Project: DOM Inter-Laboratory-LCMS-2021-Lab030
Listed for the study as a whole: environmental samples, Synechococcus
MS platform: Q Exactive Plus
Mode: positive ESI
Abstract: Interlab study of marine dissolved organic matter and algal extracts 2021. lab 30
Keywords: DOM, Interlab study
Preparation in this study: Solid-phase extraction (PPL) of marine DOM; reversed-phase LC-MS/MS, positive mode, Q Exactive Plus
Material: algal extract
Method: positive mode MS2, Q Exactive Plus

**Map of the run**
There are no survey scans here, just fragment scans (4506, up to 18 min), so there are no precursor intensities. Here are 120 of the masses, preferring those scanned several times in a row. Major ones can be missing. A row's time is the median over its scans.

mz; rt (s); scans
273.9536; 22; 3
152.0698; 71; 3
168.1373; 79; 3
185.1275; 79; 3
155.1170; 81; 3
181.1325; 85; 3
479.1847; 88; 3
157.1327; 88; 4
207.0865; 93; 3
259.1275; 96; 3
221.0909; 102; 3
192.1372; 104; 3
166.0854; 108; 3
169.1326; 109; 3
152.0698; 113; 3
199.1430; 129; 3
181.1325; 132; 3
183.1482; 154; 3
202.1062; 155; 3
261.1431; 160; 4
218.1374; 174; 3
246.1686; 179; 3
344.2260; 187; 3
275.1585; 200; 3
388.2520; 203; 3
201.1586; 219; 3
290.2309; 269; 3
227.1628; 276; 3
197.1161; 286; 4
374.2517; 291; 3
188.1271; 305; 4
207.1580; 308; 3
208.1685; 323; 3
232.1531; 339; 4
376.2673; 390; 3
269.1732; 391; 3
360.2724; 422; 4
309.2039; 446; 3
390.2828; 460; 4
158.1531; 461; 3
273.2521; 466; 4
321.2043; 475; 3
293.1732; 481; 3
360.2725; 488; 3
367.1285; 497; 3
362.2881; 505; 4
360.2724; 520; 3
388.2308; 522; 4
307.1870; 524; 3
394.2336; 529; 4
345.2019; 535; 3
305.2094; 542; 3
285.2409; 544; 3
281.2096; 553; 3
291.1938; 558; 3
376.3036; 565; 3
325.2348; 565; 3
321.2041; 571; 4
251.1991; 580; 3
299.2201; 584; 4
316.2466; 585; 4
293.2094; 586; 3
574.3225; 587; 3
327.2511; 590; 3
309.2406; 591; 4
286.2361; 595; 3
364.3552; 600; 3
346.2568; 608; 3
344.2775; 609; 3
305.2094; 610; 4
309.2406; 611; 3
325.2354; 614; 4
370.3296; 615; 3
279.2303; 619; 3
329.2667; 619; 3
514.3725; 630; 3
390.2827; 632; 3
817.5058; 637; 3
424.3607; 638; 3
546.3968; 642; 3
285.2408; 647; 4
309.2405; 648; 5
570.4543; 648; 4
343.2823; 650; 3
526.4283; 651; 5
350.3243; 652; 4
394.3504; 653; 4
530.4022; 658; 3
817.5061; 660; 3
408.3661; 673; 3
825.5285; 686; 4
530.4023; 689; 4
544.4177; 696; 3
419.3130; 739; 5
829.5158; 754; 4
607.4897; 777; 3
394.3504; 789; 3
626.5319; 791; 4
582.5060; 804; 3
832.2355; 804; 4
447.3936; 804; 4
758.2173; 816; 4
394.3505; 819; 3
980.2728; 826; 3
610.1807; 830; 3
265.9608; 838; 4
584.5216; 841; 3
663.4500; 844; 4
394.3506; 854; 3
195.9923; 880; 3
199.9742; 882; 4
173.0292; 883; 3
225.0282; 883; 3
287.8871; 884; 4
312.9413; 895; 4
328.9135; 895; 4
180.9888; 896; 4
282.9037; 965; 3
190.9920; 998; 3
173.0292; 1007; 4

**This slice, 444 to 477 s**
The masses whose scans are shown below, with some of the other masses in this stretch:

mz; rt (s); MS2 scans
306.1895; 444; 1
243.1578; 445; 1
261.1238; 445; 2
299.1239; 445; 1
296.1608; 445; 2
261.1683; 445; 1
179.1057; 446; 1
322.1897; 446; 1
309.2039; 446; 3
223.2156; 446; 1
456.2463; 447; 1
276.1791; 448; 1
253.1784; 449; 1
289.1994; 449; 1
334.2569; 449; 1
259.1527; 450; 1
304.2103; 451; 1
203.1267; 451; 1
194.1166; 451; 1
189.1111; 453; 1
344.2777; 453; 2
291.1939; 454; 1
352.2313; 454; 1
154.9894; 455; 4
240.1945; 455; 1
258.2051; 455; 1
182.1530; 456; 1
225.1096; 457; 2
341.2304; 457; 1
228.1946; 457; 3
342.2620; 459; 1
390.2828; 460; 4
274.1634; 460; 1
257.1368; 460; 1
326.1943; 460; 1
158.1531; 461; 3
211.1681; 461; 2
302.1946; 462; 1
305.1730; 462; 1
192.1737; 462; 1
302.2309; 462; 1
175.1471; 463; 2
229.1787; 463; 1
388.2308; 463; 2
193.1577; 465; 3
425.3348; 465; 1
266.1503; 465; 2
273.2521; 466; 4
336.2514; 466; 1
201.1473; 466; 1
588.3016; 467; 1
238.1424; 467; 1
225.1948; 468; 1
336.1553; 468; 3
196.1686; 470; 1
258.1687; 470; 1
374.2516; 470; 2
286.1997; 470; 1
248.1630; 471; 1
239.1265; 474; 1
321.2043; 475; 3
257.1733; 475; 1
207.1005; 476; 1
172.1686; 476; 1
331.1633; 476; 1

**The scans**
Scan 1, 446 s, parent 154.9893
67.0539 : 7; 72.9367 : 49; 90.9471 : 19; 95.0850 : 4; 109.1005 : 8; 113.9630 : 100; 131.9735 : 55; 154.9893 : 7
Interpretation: Likely inorganic or metal-containing ion. (p = 0.80)

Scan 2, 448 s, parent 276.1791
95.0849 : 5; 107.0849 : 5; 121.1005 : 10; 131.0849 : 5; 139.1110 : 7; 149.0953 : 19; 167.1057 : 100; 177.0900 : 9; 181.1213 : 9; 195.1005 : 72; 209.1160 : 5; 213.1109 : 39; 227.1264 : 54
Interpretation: Composition C13H26NO5+; not identified further. (p = 1.00).
Assigned peaks: 95.0849 C7H11+; 107.0849 C8H11+; 121.1005 C9H13+; 131.0849 C10H11+; 139.1110 C9H15O+; 149.0953 C10H13O+; 167.1057 C10H15O2+; 177.0900 C11H13O2+; 181.1213 C11H17O2+; 195.1005 C11H15O3+; 209.1160 C12H17O3+; 213.1109 C11H17O4+; 227.1264 C12H19O4+

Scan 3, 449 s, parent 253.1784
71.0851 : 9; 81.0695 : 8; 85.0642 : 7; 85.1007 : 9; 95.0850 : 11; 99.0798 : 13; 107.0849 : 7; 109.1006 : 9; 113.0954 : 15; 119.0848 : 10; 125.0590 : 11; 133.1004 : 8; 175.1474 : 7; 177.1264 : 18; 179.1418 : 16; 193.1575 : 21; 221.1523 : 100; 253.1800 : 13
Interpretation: Composition C15H25O3+; not identified further. (p = 1.00). Class: Fatty Acyls.
Assigned peaks: 71.0851 C5H11+; 81.0695 C6H9+; 85.0642 C5H9O+; 85.1007 C6H13+; 95.0850 C7H11+; 99.0798 C6H11O+; 107.0849 C8H11+; 109.1006 C8H13+; 113.0954 C7H13O+; 119.0848 C9H11+; 125.0590 C7H9O2+; 133.1004 C10H13+; 175.1474 C13H19+; 177.1264 C12H17O+; 179.1418 C12H19O+; 193.1575 C13H21O+; 221.1523 C14H21O2+; 253.1800 precursor

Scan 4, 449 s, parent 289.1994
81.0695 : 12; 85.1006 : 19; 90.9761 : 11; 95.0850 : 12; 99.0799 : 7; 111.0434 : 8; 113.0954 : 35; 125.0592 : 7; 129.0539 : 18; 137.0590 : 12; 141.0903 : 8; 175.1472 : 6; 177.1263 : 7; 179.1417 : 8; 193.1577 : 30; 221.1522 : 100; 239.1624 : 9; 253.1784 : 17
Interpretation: Ion C15H29O5+, likely [M+H]+ of C15H28O5; structure open. (p = 0.98).
Assigned peaks: 81.0695 C6H9+; 85.1006 C6H13+; 95.0850 C7H11+; 99.0799 C6H11O+; 111.0434 C6H7O2+; 113.0954 C7H13O+; 125.0592 C7H9O2+; 129.0539 C6H9O3+; 137.0590 C8H9O2+; 141.0903 C8H13O2+; 175.1472 C13H19+; 177.1263 C12H17O+; 179.1417 C12H19O+; 193.1577 C13H21O+; 221.1522 C14H21O2+; 239.1624 C14H23O3+; 253.1784 C15H25O3+

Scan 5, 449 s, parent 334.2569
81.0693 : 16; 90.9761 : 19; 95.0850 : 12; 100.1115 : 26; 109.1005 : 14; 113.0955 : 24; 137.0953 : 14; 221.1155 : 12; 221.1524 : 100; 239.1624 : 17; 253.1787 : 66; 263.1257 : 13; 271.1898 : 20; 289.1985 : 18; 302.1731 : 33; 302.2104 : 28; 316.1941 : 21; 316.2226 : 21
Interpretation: Composition C17H36NO5+; not identified further. This scan alone may not settle the call. (p = 0.95).
Assigned peaks: 81.0693 C6H9+; 95.0850 C7H11+; 109.1005 C8H13+; 113.0955 C7H13O+; 137.0953 C9H13O+; 221.1524 C14H21O2+; 239.1624 C14H23O3+; 253.1787 C15H25O3+; 271.1898 C15H27O4+; 289.1985 C15H29O5+

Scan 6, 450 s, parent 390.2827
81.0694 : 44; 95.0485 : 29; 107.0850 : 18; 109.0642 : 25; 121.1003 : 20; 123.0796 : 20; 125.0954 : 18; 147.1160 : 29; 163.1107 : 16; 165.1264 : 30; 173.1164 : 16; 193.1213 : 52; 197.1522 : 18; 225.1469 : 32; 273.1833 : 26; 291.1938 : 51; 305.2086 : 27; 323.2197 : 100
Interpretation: Ion C20H40NO6+, likely [M+NH4]+ of C20H36O6; structure open. (p = 0.89).
Assigned peaks: 81.0694 C6H9+; 95.0485 C6H7O+; 107.0850 C8H11+; 109.0642 C7H9O+; 121.1003 C9H13+; 123.0796 C8H11O+; 125.0954 C8H13O+; 147.1160 C11H15+; 163.1107 C11H15O+; 165.1264 C11H17O+; 173.1164 C9H17O3+; 193.1213 C12H17O2+; 197.1522 C12H21O2+; 273.1833 C18H25O2+; 291.1938 C18H27O3+; 305.2086 C19H29O3+; 323.2197 C19H31O4+

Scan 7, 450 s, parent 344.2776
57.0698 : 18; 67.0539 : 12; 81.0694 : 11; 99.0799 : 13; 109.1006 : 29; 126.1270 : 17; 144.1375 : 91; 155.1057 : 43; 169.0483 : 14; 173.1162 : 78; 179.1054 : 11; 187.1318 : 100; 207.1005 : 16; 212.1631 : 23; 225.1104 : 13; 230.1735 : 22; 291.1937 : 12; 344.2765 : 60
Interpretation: Ion formula probably C19H38NO4+. (p = 0.61).
Assigned peaks: 57.0698 C4H9+; 67.0539 C5H7+; 81.0694 C6H9+; 99.0799 C6H11O+; 109.1006 C8H13+; 126.1270 C8H16N+; 144.1375 C8H18NO+; 155.1057 C9H15O2+; 173.1162 C9H17O3+; 179.1054 C11H15O2+; 187.1318 C10H19O3+; 212.1631 C12H22NO2+; 230.1735 C12H24NO3+; 344.2765 precursor

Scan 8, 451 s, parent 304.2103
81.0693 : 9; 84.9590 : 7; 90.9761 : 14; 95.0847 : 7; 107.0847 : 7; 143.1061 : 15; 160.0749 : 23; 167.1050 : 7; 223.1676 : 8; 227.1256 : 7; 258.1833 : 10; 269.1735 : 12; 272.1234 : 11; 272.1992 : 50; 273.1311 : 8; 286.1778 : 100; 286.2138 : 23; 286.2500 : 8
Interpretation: Composition C15H30NO5+; not identified further. This scan alone may not settle the call.

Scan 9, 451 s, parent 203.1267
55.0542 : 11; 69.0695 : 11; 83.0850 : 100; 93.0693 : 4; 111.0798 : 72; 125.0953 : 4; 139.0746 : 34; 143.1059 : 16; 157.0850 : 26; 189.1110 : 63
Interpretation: Ion C10H19O4+, likely [M+H]+ of C10H18O4; structure open. (p = 0.99).
Chance of each structure for C10H18O4 [M+H]+: 0.18 8-ethoxy-8-oxooctanoic acid, CCOC(=O)CCCCCCC(=O)O; 0.13 Dimethyl suberate, COC(=O)CCCCCCC(=O)OC; 0.09 Sebacic acid, O=C(O)CCCCCCCCC(=O)O; 0.08 COC(=O)CCCCCCCC(=O)O; 0.52 not listed
Assigned peaks: 55.0542 C4H7+; 69.0695 C5H9+; 83.0850 C6H11+; 93.0693 C7H9+; 111.0798 C7H11O+; 125.0953 C8H13O+; 139.0746 C8H11O2+; 143.1059 C8H15O2+; 157.0850 C8H13O3+; 189.1110 C9H17O4+

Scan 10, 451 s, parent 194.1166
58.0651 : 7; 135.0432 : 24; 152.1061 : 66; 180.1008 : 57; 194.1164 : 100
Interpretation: [M+H]+ of C11H15NO2; a weak lead is fusaric acid methyl ester, CCCCc1ccc(C(=O)OC)nc1 or something close to it. (p = 0.52).
Chance of each structure for C11H15NO2 [M+H]+: 0.33 fusaric acid methyl ester, CCCCc1ccc(C(=O)OC)nc1; 0.67 not listed
Assigned peaks: 58.0651 C3H8N+; 135.0432 C8H7O2+; 152.1061 C9H14NO+; 180.1008 C10H14NO2+; 194.1164 precursor

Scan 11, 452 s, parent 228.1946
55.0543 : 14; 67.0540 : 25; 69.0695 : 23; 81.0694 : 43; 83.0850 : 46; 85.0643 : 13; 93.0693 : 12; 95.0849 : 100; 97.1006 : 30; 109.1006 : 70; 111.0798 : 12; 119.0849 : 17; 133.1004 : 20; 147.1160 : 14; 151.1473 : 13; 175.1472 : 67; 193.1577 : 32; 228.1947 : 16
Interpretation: Composition C13H26NO2+; not identified further. (p = 1.00).
Assigned peaks: 55.0543 C4H7+; 67.0540 C5H7+; 69.0695 C5H9+; 81.0694 C6H9+; 83.0850 C6H11+; 85.0643 C5H9O+; 93.0693 C7H9+; 95.0849 C7H11+; 97.1006 C7H13+; 109.1006 C8H13+; 111.0798 C7H11O+; 119.0849 C9H11+; 133.1004 C10H13+; 147.1160 C11H15+; 151.1473 C11H19+; 175.1472 C13H19+; 193.1577 C13H21O+; 228.1947 precursor

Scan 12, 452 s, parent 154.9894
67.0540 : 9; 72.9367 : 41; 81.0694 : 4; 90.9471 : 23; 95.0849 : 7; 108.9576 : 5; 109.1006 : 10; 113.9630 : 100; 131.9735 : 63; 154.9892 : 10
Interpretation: Likely inorganic or metal-containing ion. (p = 0.80)

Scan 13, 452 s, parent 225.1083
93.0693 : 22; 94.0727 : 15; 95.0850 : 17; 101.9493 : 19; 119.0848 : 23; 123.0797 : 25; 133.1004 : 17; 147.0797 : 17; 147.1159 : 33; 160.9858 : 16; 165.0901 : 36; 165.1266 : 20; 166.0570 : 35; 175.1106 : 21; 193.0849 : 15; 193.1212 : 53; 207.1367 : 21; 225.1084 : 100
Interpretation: Ion formula probably C10H18NaO4+. This scan alone may not settle the call. (p = 0.76).
Assigned peaks: 93.0693 C7H9+; 95.0850 C7H11+; 119.0848 C9H11+; 123.0797 C8H11O+; 133.1004 C10H13+; 147.0797 C10H11O+; 165.0901 C10H13O2+; 225.1084 precursor

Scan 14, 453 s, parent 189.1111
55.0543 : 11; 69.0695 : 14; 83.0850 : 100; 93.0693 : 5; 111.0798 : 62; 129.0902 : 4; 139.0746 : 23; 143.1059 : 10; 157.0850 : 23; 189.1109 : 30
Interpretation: Composition C9H17O4+; not identified further. (p = 1.00).
Assigned peaks: 55.0543 C4H7+; 69.0695 C5H9+; 83.0850 C6H11+; 93.0693 C7H9+; 111.0798 C7H11O+; 129.0902 C7H13O2+; 139.0746 C8H11O2+; 143.1059 C8H15O2+; 157.0850 C8H13O3+; 189.1109 precursor

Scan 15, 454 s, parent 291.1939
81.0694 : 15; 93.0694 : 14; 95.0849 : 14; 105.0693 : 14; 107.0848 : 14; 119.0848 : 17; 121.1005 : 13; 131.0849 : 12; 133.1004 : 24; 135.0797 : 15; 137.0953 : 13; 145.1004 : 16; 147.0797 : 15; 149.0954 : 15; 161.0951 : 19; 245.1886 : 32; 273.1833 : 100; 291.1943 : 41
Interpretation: Composition C18H27O3+; not identified further. (p = 1.00).
Assigned peaks: 81.0694 C6H9+; 93.0694 C7H9+; 95.0849 C7H11+; 105.0693 C8H9+; 107.0848 C8H11+; 119.0848 C9H11+; 121.1005 C9H13+; 131.0849 C10H11+; 133.1004 C10H13+; 135.0797 C9H11O+; 137.0953 C9H13O+; 145.1004 C11H13+; 147.0797 C10H11O+; 149.0954 C10H13O+; 161.0951 C11H13O+; 245.1886 C17H25O+; 273.1833 C18H25O2+; 291.1943 precursor

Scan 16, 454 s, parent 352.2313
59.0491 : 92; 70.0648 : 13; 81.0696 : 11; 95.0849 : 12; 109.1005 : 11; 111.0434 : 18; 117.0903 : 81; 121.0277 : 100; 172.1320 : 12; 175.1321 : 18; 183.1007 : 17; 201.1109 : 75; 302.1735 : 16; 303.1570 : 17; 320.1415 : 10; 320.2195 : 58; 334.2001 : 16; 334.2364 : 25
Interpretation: Low-mass fragments fit 172.1320 C9H18NO2+, 117.0903 C6H13O2+, 111.0434 C6H7O2+, 109.1005 C8H13+, 95.0849 C7H11+, 81.0696 C6H9+, 70.0648 C4H8N+, 59.0491 C3H7O+. No formula scored well. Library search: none.

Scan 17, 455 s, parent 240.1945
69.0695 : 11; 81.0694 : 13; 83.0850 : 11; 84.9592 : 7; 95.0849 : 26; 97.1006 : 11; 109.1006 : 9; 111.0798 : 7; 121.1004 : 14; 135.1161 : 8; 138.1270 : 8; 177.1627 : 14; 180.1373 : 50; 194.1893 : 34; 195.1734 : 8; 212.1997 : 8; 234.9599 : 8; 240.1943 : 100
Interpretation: Composition C14H26NO2+; not identified further. (p = 0.95).
Assigned peaks: 69.0695 C5H9+; 81.0694 C6H9+; 83.0850 C6H11+; 95.0849 C7H11+; 97.1006 C7H13+; 109.1006 C8H13+; 111.0798 C7H11O+; 121.1004 C9H13+; 135.1161 C10H15+; 138.1270 C9H16N+; 177.1627 C13H21+; 180.1373 C11H18NO+; 194.1893 C13H24N+; 195.1734 C13H23O+; 212.1997 C13H26NO+; 240.1943 precursor

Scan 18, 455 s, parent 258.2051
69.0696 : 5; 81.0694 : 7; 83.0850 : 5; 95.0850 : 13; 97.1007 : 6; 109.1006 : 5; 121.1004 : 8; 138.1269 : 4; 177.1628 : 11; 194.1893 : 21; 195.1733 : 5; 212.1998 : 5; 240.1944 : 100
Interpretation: Ion C14H28NO3+, likely [M+H]+ of C14H27NO3; structure open. (p = 0.99). Class: Fatty Acyls.
Chance of each structure for C14H27NO3 [M+H]+: 0.12 14-amino-14-oxotetradecanoic acid, NC(=O)CCCCCCCCCCCCC(=O)O (in silico); 0.06 14-amino-7-oxotetradecanoic acid, NCCCCCCCC(=O)CCCCCC(=O)O; 0.82 not listed
Assigned peaks: 69.0696 C5H9+; 81.0694 C6H9+; 83.0850 C6H11+; 95.0850 C7H11+; 97.1007 C7H13+; 109.1006 C8H13+; 121.1004 C9H13+; 138.1269 C9H16N+; 177.1628 C13H21+; 194.1893 C13H24N+; 195.1733 C13H23O+; 212.1998 C13H26NO+; 240.1944 C14H26NO2+

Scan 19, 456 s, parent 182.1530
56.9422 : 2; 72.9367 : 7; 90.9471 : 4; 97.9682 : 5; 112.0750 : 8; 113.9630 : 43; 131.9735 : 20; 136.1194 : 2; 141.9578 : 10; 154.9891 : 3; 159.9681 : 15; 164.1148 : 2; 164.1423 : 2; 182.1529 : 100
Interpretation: Ion formula probably C11H20NO+. Another ion of the same compound would help confirm this.

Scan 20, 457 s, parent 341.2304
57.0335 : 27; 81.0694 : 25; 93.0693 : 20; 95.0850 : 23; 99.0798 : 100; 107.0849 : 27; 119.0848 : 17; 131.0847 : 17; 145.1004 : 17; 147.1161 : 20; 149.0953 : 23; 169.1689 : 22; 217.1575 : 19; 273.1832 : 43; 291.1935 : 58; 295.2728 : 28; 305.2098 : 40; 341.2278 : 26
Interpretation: Composition C19H33O5+; not identified further. (p = 1.00).
Assigned peaks: 57.0335 C3H5O+; 81.0694 C6H9+; 93.0693 C7H9+; 95.0850 C7H11+; 99.0798 C6H11O+; 107.0849 C8H11+; 119.0848 C9H11+; 131.0847 C10H11+; 145.1004 C11H13+; 147.1161 C11H15+; 149.0953 C10H13O+; 273.1832 C18H25O2+; 291.1935 C18H27O3+; 305.2098 C19H29O3+; 341.2278 precursor

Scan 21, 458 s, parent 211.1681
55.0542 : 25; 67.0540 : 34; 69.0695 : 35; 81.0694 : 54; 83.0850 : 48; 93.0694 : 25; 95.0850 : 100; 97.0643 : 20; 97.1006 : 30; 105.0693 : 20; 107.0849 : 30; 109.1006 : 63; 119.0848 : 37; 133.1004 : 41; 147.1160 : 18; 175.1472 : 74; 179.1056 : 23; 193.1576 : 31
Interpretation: Composition C13H23O2+; not identified further. (p = 1.00).
Assigned peaks: 55.0542 C4H7+; 67.0540 C5H7+; 69.0695 C5H9+; 81.0694 C6H9+; 83.0850 C6H11+; 93.0694 C7H9+; 95.0850 C7H11+; 97.0643 C6H9O+; 97.1006 C7H13+; 105.0693 C8H9+; 107.0849 C8H11+; 109.1006 C8H13+; 133.1004 C10H13+; 147.1160 C11H15+; 175.1472 C13H19+; 193.1576 C13H21O+

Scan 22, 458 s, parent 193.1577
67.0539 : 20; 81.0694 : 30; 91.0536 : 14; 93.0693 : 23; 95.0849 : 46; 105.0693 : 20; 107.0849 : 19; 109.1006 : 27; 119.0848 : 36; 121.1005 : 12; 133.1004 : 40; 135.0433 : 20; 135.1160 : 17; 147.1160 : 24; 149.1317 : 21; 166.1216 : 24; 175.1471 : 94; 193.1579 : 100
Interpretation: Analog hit: 12-Hydroxy lauric acid | O=C(O)CCCCCCCCCCCO | [M+H-2H2O]+ | delta +12.0000 | +C. 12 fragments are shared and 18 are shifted. Ion formula C13H21O+. The link is tentative.
Assigned peaks: 67.0539 C5H7+; 81.0694 C6H9+; 91.0536 C7H7+; 93.0693 C7H9+; 95.0849 C7H11+; 105.0693 C8H9+; 107.0849 C8H11+; 109.1006 C8H13+; 119.0848 C9H11+; 121.1005 C9H13+; 133.1004 C10H13+; 135.1160 C10H15+; 147.1160 C11H15+; 149.1317 C11H17+; 175.1471 C13H19+; 193.1579 precursor

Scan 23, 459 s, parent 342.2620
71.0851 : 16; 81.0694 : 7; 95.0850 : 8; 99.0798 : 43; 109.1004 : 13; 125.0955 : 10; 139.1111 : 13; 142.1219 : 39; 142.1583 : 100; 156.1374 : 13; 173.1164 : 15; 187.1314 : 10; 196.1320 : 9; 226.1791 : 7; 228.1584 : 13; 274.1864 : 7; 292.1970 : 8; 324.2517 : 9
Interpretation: Composition C19H36NO4+; not identified further. (p = 0.92).
Assigned peaks: 71.0851 C5H11+; 81.0694 C6H9+; 95.0850 C7H11+; 99.0798 C6H11O+; 109.1004 C8H13+; 125.0955 C8H13O+; 139.1111 C9H15O+; 142.1219 C8H16NO+; 142.1583 C9H20N+; 156.1374 C9H18NO+; 173.1164 C9H17O3+; 187.1314 C10H19O3+; 196.1320 C11H18NO2+; 226.1791 C13H24NO2+; 228.1584 C12H22NO3+; 324.2517 C19H34NO3+

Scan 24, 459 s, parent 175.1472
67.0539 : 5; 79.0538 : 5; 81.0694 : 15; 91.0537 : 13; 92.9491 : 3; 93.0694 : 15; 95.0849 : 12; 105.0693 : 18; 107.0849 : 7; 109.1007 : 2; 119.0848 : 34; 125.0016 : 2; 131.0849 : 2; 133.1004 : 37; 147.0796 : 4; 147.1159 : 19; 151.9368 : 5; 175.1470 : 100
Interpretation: Composition C13H19+; not identified further. May be an in-source fragment. (p = 1.00).
Assigned peaks: 67.0539 C5H7+; 79.0538 C6H7+; 81.0694 C6H9+; 91.0537 C7H7+; 93.0694 C7H9+; 95.0849 C7H11+; 105.0693 C8H9+; 107.0849 C8H11+; 109.1007 C8H13+; 119.0848 C9H11+; 131.0849 C10H11+; 133.1004 C10H13+; 147.1159 C11H15+; 175.1470 precursor

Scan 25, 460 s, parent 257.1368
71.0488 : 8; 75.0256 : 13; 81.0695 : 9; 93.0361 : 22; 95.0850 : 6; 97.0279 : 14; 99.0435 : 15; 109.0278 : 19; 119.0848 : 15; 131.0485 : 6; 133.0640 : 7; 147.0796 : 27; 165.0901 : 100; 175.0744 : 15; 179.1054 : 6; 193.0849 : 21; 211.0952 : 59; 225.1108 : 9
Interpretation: Ion C13H21O5+, likely [M+H]+ of C13H20O5; structure open. (p = 0.98).
Assigned peaks: 71.0488 C4H7O+; 81.0695 C6H9+; 95.0850 C7H11+; 97.0279 C5H5O2+; 99.0435 C5H7O2+; 109.0278 C6H5O2+; 119.0848 C9H11+; 131.0485 C9H7O+; 133.0640 C9H9O+; 147.0796 C10H11O+; 165.0901 C10H13O2+; 175.0744 C11H11O2+; 179.1054 C11H15O2+; 193.0849 C11H13O3+; 211.0952 C11H15O4+; 225.1108 C12H17O4+

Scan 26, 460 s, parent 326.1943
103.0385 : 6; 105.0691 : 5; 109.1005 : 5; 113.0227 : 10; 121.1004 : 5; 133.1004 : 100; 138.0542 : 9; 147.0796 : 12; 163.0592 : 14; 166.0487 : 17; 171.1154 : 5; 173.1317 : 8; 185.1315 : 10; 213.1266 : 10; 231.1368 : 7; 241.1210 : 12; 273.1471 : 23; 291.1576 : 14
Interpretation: Composition C17H28NO5+; not identified further. (p = 0.99).
Assigned peaks: 103.0385 C4H7O3+; 105.0691 C8H9+; 109.1005 C8H13+; 113.0227 C5H5O3+; 121.1004 C9H13+; 133.1004 C10H13+; 147.0796 C10H11O+; 163.0592 C6H11O5+; 166.0487 C8H8NO3+; 171.1154 C13H15+; 173.1317 C13H17+; 185.1315 C14H17+; 213.1266 C15H17O+; 231.1368 C15H19O2+; 241.1210 C16H17O2+; 273.1471 C17H21O3+; 291.1576 C17H23O4+

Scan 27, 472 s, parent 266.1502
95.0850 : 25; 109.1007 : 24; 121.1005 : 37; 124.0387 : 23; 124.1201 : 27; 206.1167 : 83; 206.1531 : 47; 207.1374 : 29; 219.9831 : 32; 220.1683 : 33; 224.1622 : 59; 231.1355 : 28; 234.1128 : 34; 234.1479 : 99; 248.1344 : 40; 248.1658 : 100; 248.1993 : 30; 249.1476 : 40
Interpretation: Composition C13H25KNO2+; not identified further. Another ion of the same compound would help confirm this.

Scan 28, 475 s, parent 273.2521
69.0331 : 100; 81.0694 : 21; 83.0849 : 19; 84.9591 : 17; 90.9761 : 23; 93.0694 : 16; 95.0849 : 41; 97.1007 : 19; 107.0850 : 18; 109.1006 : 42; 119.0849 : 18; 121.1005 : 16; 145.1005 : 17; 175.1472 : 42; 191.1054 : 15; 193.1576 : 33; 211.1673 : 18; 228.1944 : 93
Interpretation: Precursor loses C2H7N to 228.1944. Low-mass fragments fit 97.1007 C7H13+, 83.0849 C6H11+, 69.0331 C4H5O+. Formula candidates: C15H33N2O2+ 0.26. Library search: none.

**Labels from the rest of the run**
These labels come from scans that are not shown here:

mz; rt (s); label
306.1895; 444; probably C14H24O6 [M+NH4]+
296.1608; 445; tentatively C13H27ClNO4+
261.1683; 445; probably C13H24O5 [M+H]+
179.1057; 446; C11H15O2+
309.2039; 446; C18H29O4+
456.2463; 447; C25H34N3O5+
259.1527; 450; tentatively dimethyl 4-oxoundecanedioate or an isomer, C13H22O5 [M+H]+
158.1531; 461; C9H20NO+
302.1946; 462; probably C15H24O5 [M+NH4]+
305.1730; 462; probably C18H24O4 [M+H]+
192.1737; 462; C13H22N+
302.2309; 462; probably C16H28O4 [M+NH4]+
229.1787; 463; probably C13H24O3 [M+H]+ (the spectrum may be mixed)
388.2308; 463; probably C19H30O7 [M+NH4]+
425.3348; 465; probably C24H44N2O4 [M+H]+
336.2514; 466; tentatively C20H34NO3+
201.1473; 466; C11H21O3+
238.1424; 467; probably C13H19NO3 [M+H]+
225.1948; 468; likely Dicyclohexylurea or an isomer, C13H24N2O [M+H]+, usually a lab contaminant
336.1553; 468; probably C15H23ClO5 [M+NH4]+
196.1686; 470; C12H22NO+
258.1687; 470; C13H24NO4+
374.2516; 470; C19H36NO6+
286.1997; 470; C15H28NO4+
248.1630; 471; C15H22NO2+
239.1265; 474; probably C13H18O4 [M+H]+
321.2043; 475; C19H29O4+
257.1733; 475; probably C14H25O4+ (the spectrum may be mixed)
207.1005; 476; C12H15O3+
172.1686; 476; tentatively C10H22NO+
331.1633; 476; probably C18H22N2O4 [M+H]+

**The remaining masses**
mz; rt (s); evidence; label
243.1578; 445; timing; probably [M+H-H2O]+ of the molecule that gives 261.1683 (C13H24O5)
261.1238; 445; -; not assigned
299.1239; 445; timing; probably [M+K]+ of the molecule that gives 261.1683 (C13H24O5)
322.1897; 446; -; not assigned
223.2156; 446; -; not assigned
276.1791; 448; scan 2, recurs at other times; C13H26NO5+ (perhaps background, or a peak's tail)
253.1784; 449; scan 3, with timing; probably [M+H-2H2O]+ of the molecule that gives 289.1994 (C15H28O5)
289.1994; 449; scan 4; probably C15H28O5 [M+H]+
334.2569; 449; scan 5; probably C17H36NO5+
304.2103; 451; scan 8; probably C15H30NO5+
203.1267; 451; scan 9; probably C10H18O4 [M+H]+
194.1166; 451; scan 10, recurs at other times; tentatively fusaric acid methyl ester or an isomer, C11H15NO2 [M+H]+ (perhaps background, or a peak's tail)
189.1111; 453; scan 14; C9H17O4+
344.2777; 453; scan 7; tentatively C19H38NO4+
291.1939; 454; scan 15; C18H27O3+
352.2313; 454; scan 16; not assigned
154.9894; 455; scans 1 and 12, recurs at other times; probably an inorganic or metal-containing ion (perhaps background, or a peak's tail)
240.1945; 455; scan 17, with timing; probably [M+H-H2O]+ of the molecule that gives 258.2051 (C14H27NO3)
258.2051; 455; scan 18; probably C14H27NO3 [M+H]+
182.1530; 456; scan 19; tentatively C11H20NO+
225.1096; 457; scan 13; tentatively C10H18NaO4+
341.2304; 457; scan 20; C19H33O5+
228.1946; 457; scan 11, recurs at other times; C13H26NO2+ (perhaps background, or a peak's tail)
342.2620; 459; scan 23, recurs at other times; C19H36NO4+ (perhaps background, or a peak's tail)
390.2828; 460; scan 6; probably C20H36O6 [M+NH4]+
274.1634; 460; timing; probably [M+NH4]+ of the molecule that gives 257.1368 (C13H20O5)
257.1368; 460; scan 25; probably C13H20O5 [M+H]+
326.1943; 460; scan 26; C17H28NO5+
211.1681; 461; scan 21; C13H23O2+
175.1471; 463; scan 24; C13H19+
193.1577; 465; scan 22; C13H21O+
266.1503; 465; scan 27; probably C13H25KNO2+
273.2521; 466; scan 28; not assigned
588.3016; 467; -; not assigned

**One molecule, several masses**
- At 445 s, 3 masses probably come from one molecule, C13H24O5: 261.1683 [M+H]+, 299.1239 [M+K]+ and 243.1578 [M+H-H2O]+.
- At 449 s, 2 masses probably come from one molecule, C15H28O5: 289.1994 [M+H]+ and 253.1784 [M+H-2H2O]+.
- At 455 s, 2 masses probably come from one molecule, C14H27NO3: 258.2051 [M+H]+ and 240.1945 [M+H-H2O]+.
- At 460 s, 2 masses probably come from one molecule, C13H20O5: 257.1368 [M+H]+ and 274.1634 [M+NH4]+.